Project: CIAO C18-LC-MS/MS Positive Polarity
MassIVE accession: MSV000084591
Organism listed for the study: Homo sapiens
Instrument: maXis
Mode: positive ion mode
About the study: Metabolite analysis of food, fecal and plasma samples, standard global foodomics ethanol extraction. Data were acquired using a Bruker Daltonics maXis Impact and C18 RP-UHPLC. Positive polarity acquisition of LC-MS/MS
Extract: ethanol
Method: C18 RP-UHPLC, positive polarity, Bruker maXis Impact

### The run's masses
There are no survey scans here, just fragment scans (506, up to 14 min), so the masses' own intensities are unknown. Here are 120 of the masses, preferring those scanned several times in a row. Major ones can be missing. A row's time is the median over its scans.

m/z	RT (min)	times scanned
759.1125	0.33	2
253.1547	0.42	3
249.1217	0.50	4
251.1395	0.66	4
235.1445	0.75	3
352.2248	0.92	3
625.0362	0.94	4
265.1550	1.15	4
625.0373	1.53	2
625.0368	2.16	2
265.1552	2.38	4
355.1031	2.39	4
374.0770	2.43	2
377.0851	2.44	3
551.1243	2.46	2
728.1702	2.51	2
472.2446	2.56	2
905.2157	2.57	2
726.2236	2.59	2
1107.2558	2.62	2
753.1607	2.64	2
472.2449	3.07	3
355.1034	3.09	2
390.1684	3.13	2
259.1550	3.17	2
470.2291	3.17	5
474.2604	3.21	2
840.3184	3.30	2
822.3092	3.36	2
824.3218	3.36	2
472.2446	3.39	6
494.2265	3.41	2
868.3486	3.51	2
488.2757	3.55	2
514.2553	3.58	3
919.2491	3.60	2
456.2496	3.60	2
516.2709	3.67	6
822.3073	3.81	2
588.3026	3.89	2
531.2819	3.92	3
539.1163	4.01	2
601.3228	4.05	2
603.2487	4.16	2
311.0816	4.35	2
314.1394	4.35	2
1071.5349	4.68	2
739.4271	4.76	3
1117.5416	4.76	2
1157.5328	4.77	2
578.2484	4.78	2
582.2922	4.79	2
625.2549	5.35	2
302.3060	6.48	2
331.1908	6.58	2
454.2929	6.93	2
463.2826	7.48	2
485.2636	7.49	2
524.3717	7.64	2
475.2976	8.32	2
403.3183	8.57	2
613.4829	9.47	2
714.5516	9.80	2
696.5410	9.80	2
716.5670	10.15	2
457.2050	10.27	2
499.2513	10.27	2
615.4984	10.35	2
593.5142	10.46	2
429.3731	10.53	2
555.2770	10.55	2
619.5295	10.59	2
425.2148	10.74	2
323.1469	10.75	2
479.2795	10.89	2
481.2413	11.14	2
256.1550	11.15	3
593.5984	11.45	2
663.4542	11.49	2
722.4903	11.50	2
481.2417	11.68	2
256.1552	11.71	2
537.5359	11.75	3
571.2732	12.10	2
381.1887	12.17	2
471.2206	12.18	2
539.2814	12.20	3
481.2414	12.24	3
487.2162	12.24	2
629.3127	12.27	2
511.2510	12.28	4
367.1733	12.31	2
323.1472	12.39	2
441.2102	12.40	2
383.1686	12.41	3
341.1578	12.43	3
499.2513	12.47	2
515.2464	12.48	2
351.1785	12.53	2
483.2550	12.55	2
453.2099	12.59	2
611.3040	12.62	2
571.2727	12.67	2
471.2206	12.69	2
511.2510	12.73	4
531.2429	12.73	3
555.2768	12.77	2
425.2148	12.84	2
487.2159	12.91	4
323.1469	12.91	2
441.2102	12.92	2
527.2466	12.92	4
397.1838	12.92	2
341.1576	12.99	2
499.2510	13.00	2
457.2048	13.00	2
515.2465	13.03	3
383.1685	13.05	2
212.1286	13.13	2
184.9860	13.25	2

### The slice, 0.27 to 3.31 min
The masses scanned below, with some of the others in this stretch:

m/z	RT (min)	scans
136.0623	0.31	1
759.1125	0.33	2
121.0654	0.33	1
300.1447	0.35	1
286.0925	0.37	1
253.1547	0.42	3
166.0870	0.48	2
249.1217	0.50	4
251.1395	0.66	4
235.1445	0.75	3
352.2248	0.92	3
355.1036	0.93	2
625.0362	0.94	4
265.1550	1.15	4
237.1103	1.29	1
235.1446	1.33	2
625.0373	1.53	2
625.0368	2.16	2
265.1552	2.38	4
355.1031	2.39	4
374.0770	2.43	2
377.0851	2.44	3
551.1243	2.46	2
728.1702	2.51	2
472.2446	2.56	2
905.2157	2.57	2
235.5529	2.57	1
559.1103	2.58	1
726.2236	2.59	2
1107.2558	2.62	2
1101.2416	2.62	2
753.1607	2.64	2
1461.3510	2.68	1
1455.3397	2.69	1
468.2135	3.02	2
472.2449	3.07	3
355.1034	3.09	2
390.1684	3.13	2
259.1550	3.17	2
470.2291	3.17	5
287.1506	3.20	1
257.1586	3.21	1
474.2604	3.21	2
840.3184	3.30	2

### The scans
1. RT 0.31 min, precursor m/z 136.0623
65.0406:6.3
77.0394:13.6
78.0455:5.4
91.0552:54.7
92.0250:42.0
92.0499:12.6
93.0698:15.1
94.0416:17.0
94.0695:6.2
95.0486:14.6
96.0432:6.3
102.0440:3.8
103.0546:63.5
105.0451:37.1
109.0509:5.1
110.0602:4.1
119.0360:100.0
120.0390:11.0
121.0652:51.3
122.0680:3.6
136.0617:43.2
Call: The ion is C5H6N5+. Some main peaks are unassigned, so the spectrum may be mixed.

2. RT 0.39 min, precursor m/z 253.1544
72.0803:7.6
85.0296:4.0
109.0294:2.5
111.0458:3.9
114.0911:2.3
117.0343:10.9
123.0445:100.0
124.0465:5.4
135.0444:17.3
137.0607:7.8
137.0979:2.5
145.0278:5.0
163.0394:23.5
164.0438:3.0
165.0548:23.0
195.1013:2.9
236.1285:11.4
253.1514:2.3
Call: Likely N-(4-aminobutyl)-3-(3,4-dihydroxyphenyl)propanimidic acid, NCCCCNC(=O)CCc1ccc(O)c(O)c1 (C13H20N2O3, [M+H]+). (p = 0.72). Class: Phenols.
Peaks: 236.1285 C13H18NO3+ (loss of NH3) | 165.0548 C9H9O3+ from *C(=O)CCc1ccc(O)c(O)c1 | 135.0444 C8H7O2+ | 117.0343 C8H5O+ | 72.0803 C4H10N+ from *CCCCN
Ranked candidates for C13H20N2O3 [M+H]+: N-(4-aminobutyl)-3-(3,4-dihydroxyphenyl)propanimidic acid, NCCCCNC(=O)CCc1ccc(O)c(O)c1: 0.72 | none of these: 0.28

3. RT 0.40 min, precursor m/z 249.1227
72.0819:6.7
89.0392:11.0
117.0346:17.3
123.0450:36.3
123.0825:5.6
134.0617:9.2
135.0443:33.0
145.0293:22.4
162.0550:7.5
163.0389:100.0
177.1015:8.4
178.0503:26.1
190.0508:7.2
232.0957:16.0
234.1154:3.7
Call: Losses from the precursor: NH3 to 232.0957. Candidate ion formulas, none certain: C13H17N2O3+, score 0.90. If right, neutral C13H16N2O3, [M+H]+. Assuming C13H17N2O3+: fragments: 190.0508 C10H8NO3+, 178.0503 C9H8NO3+, 163.0389 C9H7O3+, 162.0550 C9H8NO2+, 145.0293 C9H5O2+, 135.0443 C8H7O2+, 134.0617 C8H8NO+, 117.0346 C8H5O+, 89.0392 C7H5+, 72.0819 C4H10N+. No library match.

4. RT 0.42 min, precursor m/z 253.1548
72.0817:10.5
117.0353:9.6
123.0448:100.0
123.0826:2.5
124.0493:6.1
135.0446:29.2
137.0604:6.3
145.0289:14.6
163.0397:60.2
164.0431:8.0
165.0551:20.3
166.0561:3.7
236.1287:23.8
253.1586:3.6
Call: Likely N-(4-aminobutyl)-3-(3,4-dihydroxyphenyl)propanimidic acid, NCCCCNC(=O)CCc1ccc(O)c(O)c1 (C13H20N2O3, [M+H]+). (p = 0.72). Class: Phenols.
Peaks: 253.1586 C13H21N2O3+ (precursor) | 236.1287 C13H18NO3+ (loss of NH3) | 165.0551 C9H9O3+ from *C(=O)CCc1ccc(O)c(O)c1 | 135.0446 C8H7O2+ | 72.0817 C4H10N+ from *CCCCN
Ranked candidates for C13H20N2O3 [M+H]+: N-(4-aminobutyl)-3-(3,4-dihydroxyphenyl)propanimidic acid, NCCCCNC(=O)CCc1ccc(O)c(O)c1: 0.72 | none of these: 0.28

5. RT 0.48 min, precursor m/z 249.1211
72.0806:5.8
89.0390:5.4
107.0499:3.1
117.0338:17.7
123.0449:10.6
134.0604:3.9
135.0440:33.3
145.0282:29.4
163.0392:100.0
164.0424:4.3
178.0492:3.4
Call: Fragments with one fitting formula: 72.0806 C4H10N+. No formula scored well. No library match.

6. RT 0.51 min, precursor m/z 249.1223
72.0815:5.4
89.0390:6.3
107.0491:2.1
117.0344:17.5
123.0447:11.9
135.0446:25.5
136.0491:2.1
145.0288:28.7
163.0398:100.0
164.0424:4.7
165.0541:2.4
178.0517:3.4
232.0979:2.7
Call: Candidate ion formulas, none certain: C13H17N2O3+, score 0.72. If right, neutral C13H16N2O3, [M+H]+. Assuming C13H17N2O3+: assigned product ions: 163.0398 C9H7O3+, 145.0288 C9H5O2+, 135.0446 C8H7O2+, 117.0344 C8H5O+, 89.0390 C7H5+, 72.0815 C4H10N+. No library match.

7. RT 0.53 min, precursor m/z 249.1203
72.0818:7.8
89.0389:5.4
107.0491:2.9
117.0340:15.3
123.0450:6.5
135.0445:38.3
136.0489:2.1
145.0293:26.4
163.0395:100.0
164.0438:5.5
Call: Fragments with one fitting formula: 72.0818 C4H10N+. No formula scored well. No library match.

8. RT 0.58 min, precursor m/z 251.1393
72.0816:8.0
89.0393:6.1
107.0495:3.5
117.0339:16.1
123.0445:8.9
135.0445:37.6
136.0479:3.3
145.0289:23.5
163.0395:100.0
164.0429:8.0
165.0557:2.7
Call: Likely Caffeoyl putrescin, NCCCCNC(=O)C=Cc1ccc(O)c(O)c1 (C13H18N2O3, [M+H]+). (p = 0.88).
Peaks: 163.0395 C9H7O3+ caffeoyl acylium | 135.0445 C8H7O2+ from *C=Cc1ccc(O)c(O)c1 | 117.0339 C8H5O+ | 89.0393 C7H5+ | 72.0816 C4H10N+ from *CCCCN
Ranked candidates for C13H18N2O3 [M+H]+: Caffeoyl putrescin, NCCCCNC(=O)C=Cc1ccc(O)c(O)c1: 0.88 | none of these: 0.12

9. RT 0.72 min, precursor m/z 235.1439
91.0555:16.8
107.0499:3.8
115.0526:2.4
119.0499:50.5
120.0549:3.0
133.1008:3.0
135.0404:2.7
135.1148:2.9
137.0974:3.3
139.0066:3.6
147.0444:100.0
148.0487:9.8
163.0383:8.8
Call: [M+H]+ of C13H18N2O2; best candidate, uncertain: Coumaroyl putrescin, NCCCCNC(=O)C=Cc1ccc(O)cc1. (p = 0.57). Class: Cinnamic acids and derivatives.
Peaks: 147.0444 C9H7O2+ (loss of C4H12N2) | 119.0499 C8H7O+ | 91.0555 C7H7+
Ranked candidates for C13H18N2O2 [M+H]+: Coumaroyl putrescin, NCCCCNC(=O)C=Cc1ccc(O)cc1: 0.57 | none of these: 0.43

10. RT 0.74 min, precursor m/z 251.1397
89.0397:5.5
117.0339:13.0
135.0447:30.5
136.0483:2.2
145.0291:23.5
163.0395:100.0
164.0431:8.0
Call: Likely Caffeoyl putrescin, NCCCCNC(=O)C=Cc1ccc(O)c(O)c1 (C13H18N2O3, [M+H]+). (p = 0.88). Class: Cinnamic acids and derivatives.
Peaks: 163.0395 C9H7O3+ caffeoyl acylium | 135.0447 C8H7O2+ from *C=Cc1ccc(O)c(O)c1 | 117.0339 C8H5O+ | 89.0397 C7H5+
Ranked candidates for C13H18N2O3 [M+H]+: Caffeoyl putrescin, NCCCCNC(=O)C=Cc1ccc(O)c(O)c1: 0.88 | none of these: 0.12

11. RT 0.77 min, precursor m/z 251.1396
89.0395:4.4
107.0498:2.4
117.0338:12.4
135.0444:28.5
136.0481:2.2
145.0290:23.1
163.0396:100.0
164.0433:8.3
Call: Likely Caffeoyl putrescin, NCCCCNC(=O)C=Cc1ccc(O)c(O)c1 (C13H18N2O3, [M+H]+). (p = 0.88). Class: Cinnamic acids and derivatives.
Peaks: 163.0396 C9H7O3+ caffeoyl acylium | 135.0444 C8H7O2+ from *C=Cc1ccc(O)c(O)c1 | 117.0338 C8H5O+ | 89.0395 C7H5+
Ranked candidates for C13H18N2O3 [M+H]+: Caffeoyl putrescin, NCCCCNC(=O)C=Cc1ccc(O)c(O)c1: 0.88 | none of these: 0.12

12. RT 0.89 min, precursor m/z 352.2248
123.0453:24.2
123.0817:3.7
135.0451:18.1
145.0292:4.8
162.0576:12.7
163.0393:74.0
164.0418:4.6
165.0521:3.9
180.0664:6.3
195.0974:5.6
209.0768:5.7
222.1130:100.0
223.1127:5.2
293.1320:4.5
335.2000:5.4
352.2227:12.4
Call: Candidate ion formulas, none certain: C18H30N3O4+, score 0.86. If right, neutral C18H29N3O4, [M+H]+. Assuming C18H30N3O4+: peaks explained: 335.2000 C18H27N2O4+, 223.1127 C16H15O+, 222.1130 C12H16NO3+, 180.0664 C9H10NO3+, 163.0393 C9H7O3+, 145.0292 C9H5O2+, 135.0451 C8H7O2+. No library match.

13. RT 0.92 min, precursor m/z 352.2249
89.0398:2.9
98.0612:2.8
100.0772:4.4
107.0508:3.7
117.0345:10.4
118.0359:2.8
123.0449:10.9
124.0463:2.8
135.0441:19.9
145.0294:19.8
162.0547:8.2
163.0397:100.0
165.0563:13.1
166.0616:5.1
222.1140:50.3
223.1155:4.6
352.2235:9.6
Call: Candidate ion formulas, none certain: C18H30N3O4+, score 0.17. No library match.

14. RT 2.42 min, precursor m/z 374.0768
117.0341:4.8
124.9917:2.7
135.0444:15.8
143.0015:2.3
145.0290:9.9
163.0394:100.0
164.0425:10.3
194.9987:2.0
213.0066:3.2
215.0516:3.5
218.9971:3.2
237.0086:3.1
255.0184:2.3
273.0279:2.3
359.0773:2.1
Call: No formula scored well. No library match.

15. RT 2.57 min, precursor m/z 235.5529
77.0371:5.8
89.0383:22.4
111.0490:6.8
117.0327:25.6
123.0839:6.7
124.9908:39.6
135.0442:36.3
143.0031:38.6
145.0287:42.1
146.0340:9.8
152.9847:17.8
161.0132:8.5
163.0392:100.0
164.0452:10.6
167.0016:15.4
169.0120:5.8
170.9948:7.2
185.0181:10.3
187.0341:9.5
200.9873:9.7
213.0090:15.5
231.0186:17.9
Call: No formula scored well. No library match.

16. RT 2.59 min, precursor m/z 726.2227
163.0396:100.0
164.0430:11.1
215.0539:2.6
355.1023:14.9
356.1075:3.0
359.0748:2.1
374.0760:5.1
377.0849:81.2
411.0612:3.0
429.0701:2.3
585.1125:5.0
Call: Ion formula probably C32H40NO18+. This ion alone may not settle the call. (p = 0.51).
Peaks: 585.1125 C24H25O17+ | 355.1023 C16H19O9+ | 163.0396 C9H7O3+

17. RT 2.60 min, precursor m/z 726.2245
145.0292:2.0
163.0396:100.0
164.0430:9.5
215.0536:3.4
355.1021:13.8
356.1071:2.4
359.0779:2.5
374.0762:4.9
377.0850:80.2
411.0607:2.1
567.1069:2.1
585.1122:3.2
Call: [2M+NH4]+ of C16H18O9; best candidate, uncertain: Chlorogenic Acid, O=C(C=Cc1ccc(O)c(O)c1)OC1CC(O)(C(=O)O)CC(O)C1O. This ion alone may not settle the call. (p = 0.57).
Peaks: 355.1021 C16H19O9+ | 163.0396 C9H7O3+

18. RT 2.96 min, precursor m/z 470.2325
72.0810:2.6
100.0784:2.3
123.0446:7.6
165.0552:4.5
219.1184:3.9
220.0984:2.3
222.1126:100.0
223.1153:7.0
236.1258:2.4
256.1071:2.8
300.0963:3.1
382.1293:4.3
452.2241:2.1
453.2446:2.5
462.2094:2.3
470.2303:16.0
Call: Likely formula C25H31N3O6 ([M+H]+, ion C25H32N3O6+). A better scan would help confirm this. (p = 0.82).
Peaks: 470.2303 C25H32N3O6+ (precursor) | 382.1293 C21H20NO6+ (loss of C4H12N2) | 222.1126 C12H16NO3+ | 165.0552 C9H9O3+

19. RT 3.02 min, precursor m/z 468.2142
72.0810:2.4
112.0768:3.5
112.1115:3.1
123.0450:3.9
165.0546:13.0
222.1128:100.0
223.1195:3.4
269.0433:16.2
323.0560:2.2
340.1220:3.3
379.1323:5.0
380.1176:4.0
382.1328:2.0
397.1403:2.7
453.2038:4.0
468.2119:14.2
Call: Candidate ion formulas, none certain: C25H30N3O6+, score 0.90. If right, neutral C25H29N3O6, [M+H]+. Assuming C25H30N3O6+: assigned product ions: 379.1323 C21H19N2O5+, 222.1128 C12H16NO3+, 165.0546 C9H9O3+. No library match.

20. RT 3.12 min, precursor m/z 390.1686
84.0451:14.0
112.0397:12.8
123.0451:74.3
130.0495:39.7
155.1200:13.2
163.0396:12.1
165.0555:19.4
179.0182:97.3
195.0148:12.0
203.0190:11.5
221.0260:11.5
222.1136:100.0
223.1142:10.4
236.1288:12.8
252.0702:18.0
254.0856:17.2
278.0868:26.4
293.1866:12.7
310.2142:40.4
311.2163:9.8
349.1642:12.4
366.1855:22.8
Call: Losses from the precursor: SO3 to 310.2142. Fragments with one fitting formula: 112.0397 C5H6NO2+, 84.0451 C4H6NO+. No formula scored well. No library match.

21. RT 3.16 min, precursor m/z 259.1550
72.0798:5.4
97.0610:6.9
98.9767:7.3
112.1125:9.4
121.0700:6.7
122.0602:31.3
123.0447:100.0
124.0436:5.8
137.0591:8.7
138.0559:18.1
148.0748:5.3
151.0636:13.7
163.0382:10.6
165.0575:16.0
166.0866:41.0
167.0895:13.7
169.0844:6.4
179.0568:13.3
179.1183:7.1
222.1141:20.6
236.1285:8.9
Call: Fragments with one fitting formula: 112.1125 C7H14N+. No formula scored well. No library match.

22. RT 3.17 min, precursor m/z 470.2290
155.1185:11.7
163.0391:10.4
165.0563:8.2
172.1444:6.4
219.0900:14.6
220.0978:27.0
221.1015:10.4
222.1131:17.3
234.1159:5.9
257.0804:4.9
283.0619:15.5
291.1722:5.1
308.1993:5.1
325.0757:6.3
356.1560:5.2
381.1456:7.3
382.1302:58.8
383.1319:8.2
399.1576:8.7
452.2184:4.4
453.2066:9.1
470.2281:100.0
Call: Likely formula C25H31N3O6 ([M+H]+, ion C25H32N3O6+). (p = 0.94).
Peaks: 470.2281 C25H32N3O6+ (precursor) | 453.2066 C25H29N2O6+ (loss of NH3) | 452.2184 C25H30N3O5+ (loss of H2O) | 399.1576 C21H23N2O6+ (loss of C4H9N) | 382.1302 C21H20NO6+ (loss of C4H12N2) | 381.1456 C21H21N2O5+ (loss of C4H11NO) | 308.1993 C16H26N3O3+ | 291.1722 C16H23N2O3+ | 283.0619 C16H11O5+ | 234.1159 C16H14N2+• | 222.1131 C12H16NO3+ | 220.0978 C12H14NO3+ | 219.0900 C12H13NO3+• | 172.1444 C8H18N3O+ | 165.0563 C9H9O3+ | 163.0391 C9H7O3+ | 155.1185 C8H15N2O+

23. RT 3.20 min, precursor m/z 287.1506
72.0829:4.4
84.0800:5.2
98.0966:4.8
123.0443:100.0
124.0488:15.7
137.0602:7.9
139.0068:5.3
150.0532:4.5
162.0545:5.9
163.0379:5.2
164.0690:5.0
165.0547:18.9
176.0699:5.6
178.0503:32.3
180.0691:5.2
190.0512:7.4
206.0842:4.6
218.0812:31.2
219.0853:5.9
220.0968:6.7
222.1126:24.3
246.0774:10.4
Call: Candidate ion formulas, none certain: C15H19N4O2+, score 0.54. If right, neutral C15H18N4O2, [M+H]+. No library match.

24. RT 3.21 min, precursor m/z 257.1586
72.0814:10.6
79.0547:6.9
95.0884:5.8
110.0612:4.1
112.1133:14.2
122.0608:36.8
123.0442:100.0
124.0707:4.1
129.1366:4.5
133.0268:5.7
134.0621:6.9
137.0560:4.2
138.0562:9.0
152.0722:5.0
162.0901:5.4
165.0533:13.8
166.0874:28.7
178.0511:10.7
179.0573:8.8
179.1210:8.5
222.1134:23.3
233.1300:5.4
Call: Fragments with one fitting formula: 79.0547 C6H7+, 72.0814 C4H10N+. No formula scored well. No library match.

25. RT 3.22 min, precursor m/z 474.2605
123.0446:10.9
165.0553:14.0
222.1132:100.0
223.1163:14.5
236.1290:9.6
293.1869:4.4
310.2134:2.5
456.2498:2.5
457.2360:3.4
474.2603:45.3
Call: Likely Di-dihydrocaffeoyl spermidine, O=C(CCc1ccc(O)c(O)c1)NCCCCNCCCNC(=O)CCc1ccc(O)c(O)c1 (C25H35N3O6, [M+H]+). (p = 0.81).
Peaks: 474.2603 C25H36N3O6+ (precursor) | 293.1869 C16H25N2O3+ | 236.1290 C13H18NO3+ from *CCCCNC(=O)CCc1ccc(O)c(O)c1 | 222.1132 C12H16NO3+ from *CCCNC(=O)CCc1ccc(O)c(O)c1 | 165.0553 C9H9O3+ from *C(=O)CCc1ccc(O)c(O)c1
Ranked candidates for C25H35N3O6 [M+H]+: Di-dihydrocaffeoyl spermidine, O=C(CCc1ccc(O)c(O)c1)NCCCCNCCCNC(=O)CCc1ccc(O)c(O)c1: 0.81 | NCCCCN(CCCNC(=O)CCc1ccc(O)c(O)c1)C(=O)CCc1ccc(O)c(O)c1: 0.06 | NCCCNCCCCN(C(=O)CCc1ccc(O)c(O)c1)C(=O)CCc1ccc(O)c(O)c1: 0.03 | NCCCN(CCCCNC(=O)CCc1ccc(O)c(O)c1)C(=O)CCc1ccc(O)c(O)c1: 0.03 | none of these: 0.07

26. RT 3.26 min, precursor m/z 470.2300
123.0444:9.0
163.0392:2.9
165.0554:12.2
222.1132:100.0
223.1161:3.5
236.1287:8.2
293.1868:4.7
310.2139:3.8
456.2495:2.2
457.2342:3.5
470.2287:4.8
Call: Likely formula C25H31N3O6 ([M+H]+, ion C25H32N3O6+). A better scan would help confirm this. (p = 0.89).
Peaks: 470.2287 C25H32N3O6+ (precursor) | 293.1868 C16H25N2O3+ | 236.1287 C13H18NO3+ | 222.1132 C12H16NO3+ | 165.0554 C9H9O3+

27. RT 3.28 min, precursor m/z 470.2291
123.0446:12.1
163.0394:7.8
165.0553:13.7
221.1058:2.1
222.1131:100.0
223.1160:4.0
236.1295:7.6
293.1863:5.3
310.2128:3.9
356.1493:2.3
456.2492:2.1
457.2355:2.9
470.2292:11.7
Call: Likely formula C25H31N3O6 ([M+H]+, ion C25H32N3O6+). A better scan would help confirm this. (p = 0.89).
Peaks: 470.2292 C25H32N3O6+ (precursor) | 293.1863 C16H25N2O3+ | 236.1295 C13H18NO3+ | 222.1131 C12H16NO3+ | 165.0553 C9H9O3+ | 163.0394 C9H7O3+

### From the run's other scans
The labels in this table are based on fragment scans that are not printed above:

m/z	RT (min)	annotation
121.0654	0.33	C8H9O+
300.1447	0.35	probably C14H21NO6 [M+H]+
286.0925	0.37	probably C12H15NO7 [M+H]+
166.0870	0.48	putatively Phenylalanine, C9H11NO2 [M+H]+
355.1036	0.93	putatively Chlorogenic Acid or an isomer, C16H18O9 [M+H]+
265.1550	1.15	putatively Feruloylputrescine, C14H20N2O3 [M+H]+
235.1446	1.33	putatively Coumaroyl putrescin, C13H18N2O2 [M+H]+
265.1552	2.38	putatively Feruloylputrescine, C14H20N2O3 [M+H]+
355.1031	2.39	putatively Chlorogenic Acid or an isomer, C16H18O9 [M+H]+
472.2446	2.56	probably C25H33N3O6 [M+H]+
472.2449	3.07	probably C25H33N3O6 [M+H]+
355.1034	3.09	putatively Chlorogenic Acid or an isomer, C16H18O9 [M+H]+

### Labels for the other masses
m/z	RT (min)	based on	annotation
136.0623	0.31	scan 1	probably C5H6N5+ (the spectrum may be mixed)
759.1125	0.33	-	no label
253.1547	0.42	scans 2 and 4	likely N-(4-aminobutyl)-3-(3,4-dihydroxyphenyl)propanimidic acid, C13H20N2O3 [M+H]+
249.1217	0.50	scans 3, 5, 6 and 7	no label
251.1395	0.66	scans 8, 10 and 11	likely Caffeoyl putrescin, C13H18N2O3 [M+H]+
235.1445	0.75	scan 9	tentatively Coumaroyl putrescin, C13H18N2O2 [M+H]+
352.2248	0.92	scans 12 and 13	no label
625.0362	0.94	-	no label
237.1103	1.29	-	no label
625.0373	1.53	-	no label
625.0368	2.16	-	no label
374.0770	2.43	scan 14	no label
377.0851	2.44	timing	probably [M+Na]+ of the molecule that gives 355.1031 (putatively Chlorogenic Acid or an isomer)
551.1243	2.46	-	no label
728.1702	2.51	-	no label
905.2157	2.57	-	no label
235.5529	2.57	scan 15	no label
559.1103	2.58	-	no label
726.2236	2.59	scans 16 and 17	tentatively Chlorogenic Acid, C16H18O9 [2M+NH4]+
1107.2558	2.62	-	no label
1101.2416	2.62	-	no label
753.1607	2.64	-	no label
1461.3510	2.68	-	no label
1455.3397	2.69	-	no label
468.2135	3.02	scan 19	no label
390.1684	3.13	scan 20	no label
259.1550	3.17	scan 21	no label
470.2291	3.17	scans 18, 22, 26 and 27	probably C25H31N3O6 [M+H]+
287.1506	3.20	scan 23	no label
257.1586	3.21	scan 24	no label
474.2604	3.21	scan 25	likely Di-dihydrocaffeoyl spermidine, C25H35N3O6 [M+H]+
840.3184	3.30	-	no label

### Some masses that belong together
- At 2.39 min, 2 masses probably come from one molecule, putatively Chlorogenic Acid or an isomer (C16H18O9): 355.1031 [M+H]+ and 377.0851 [M+Na]+.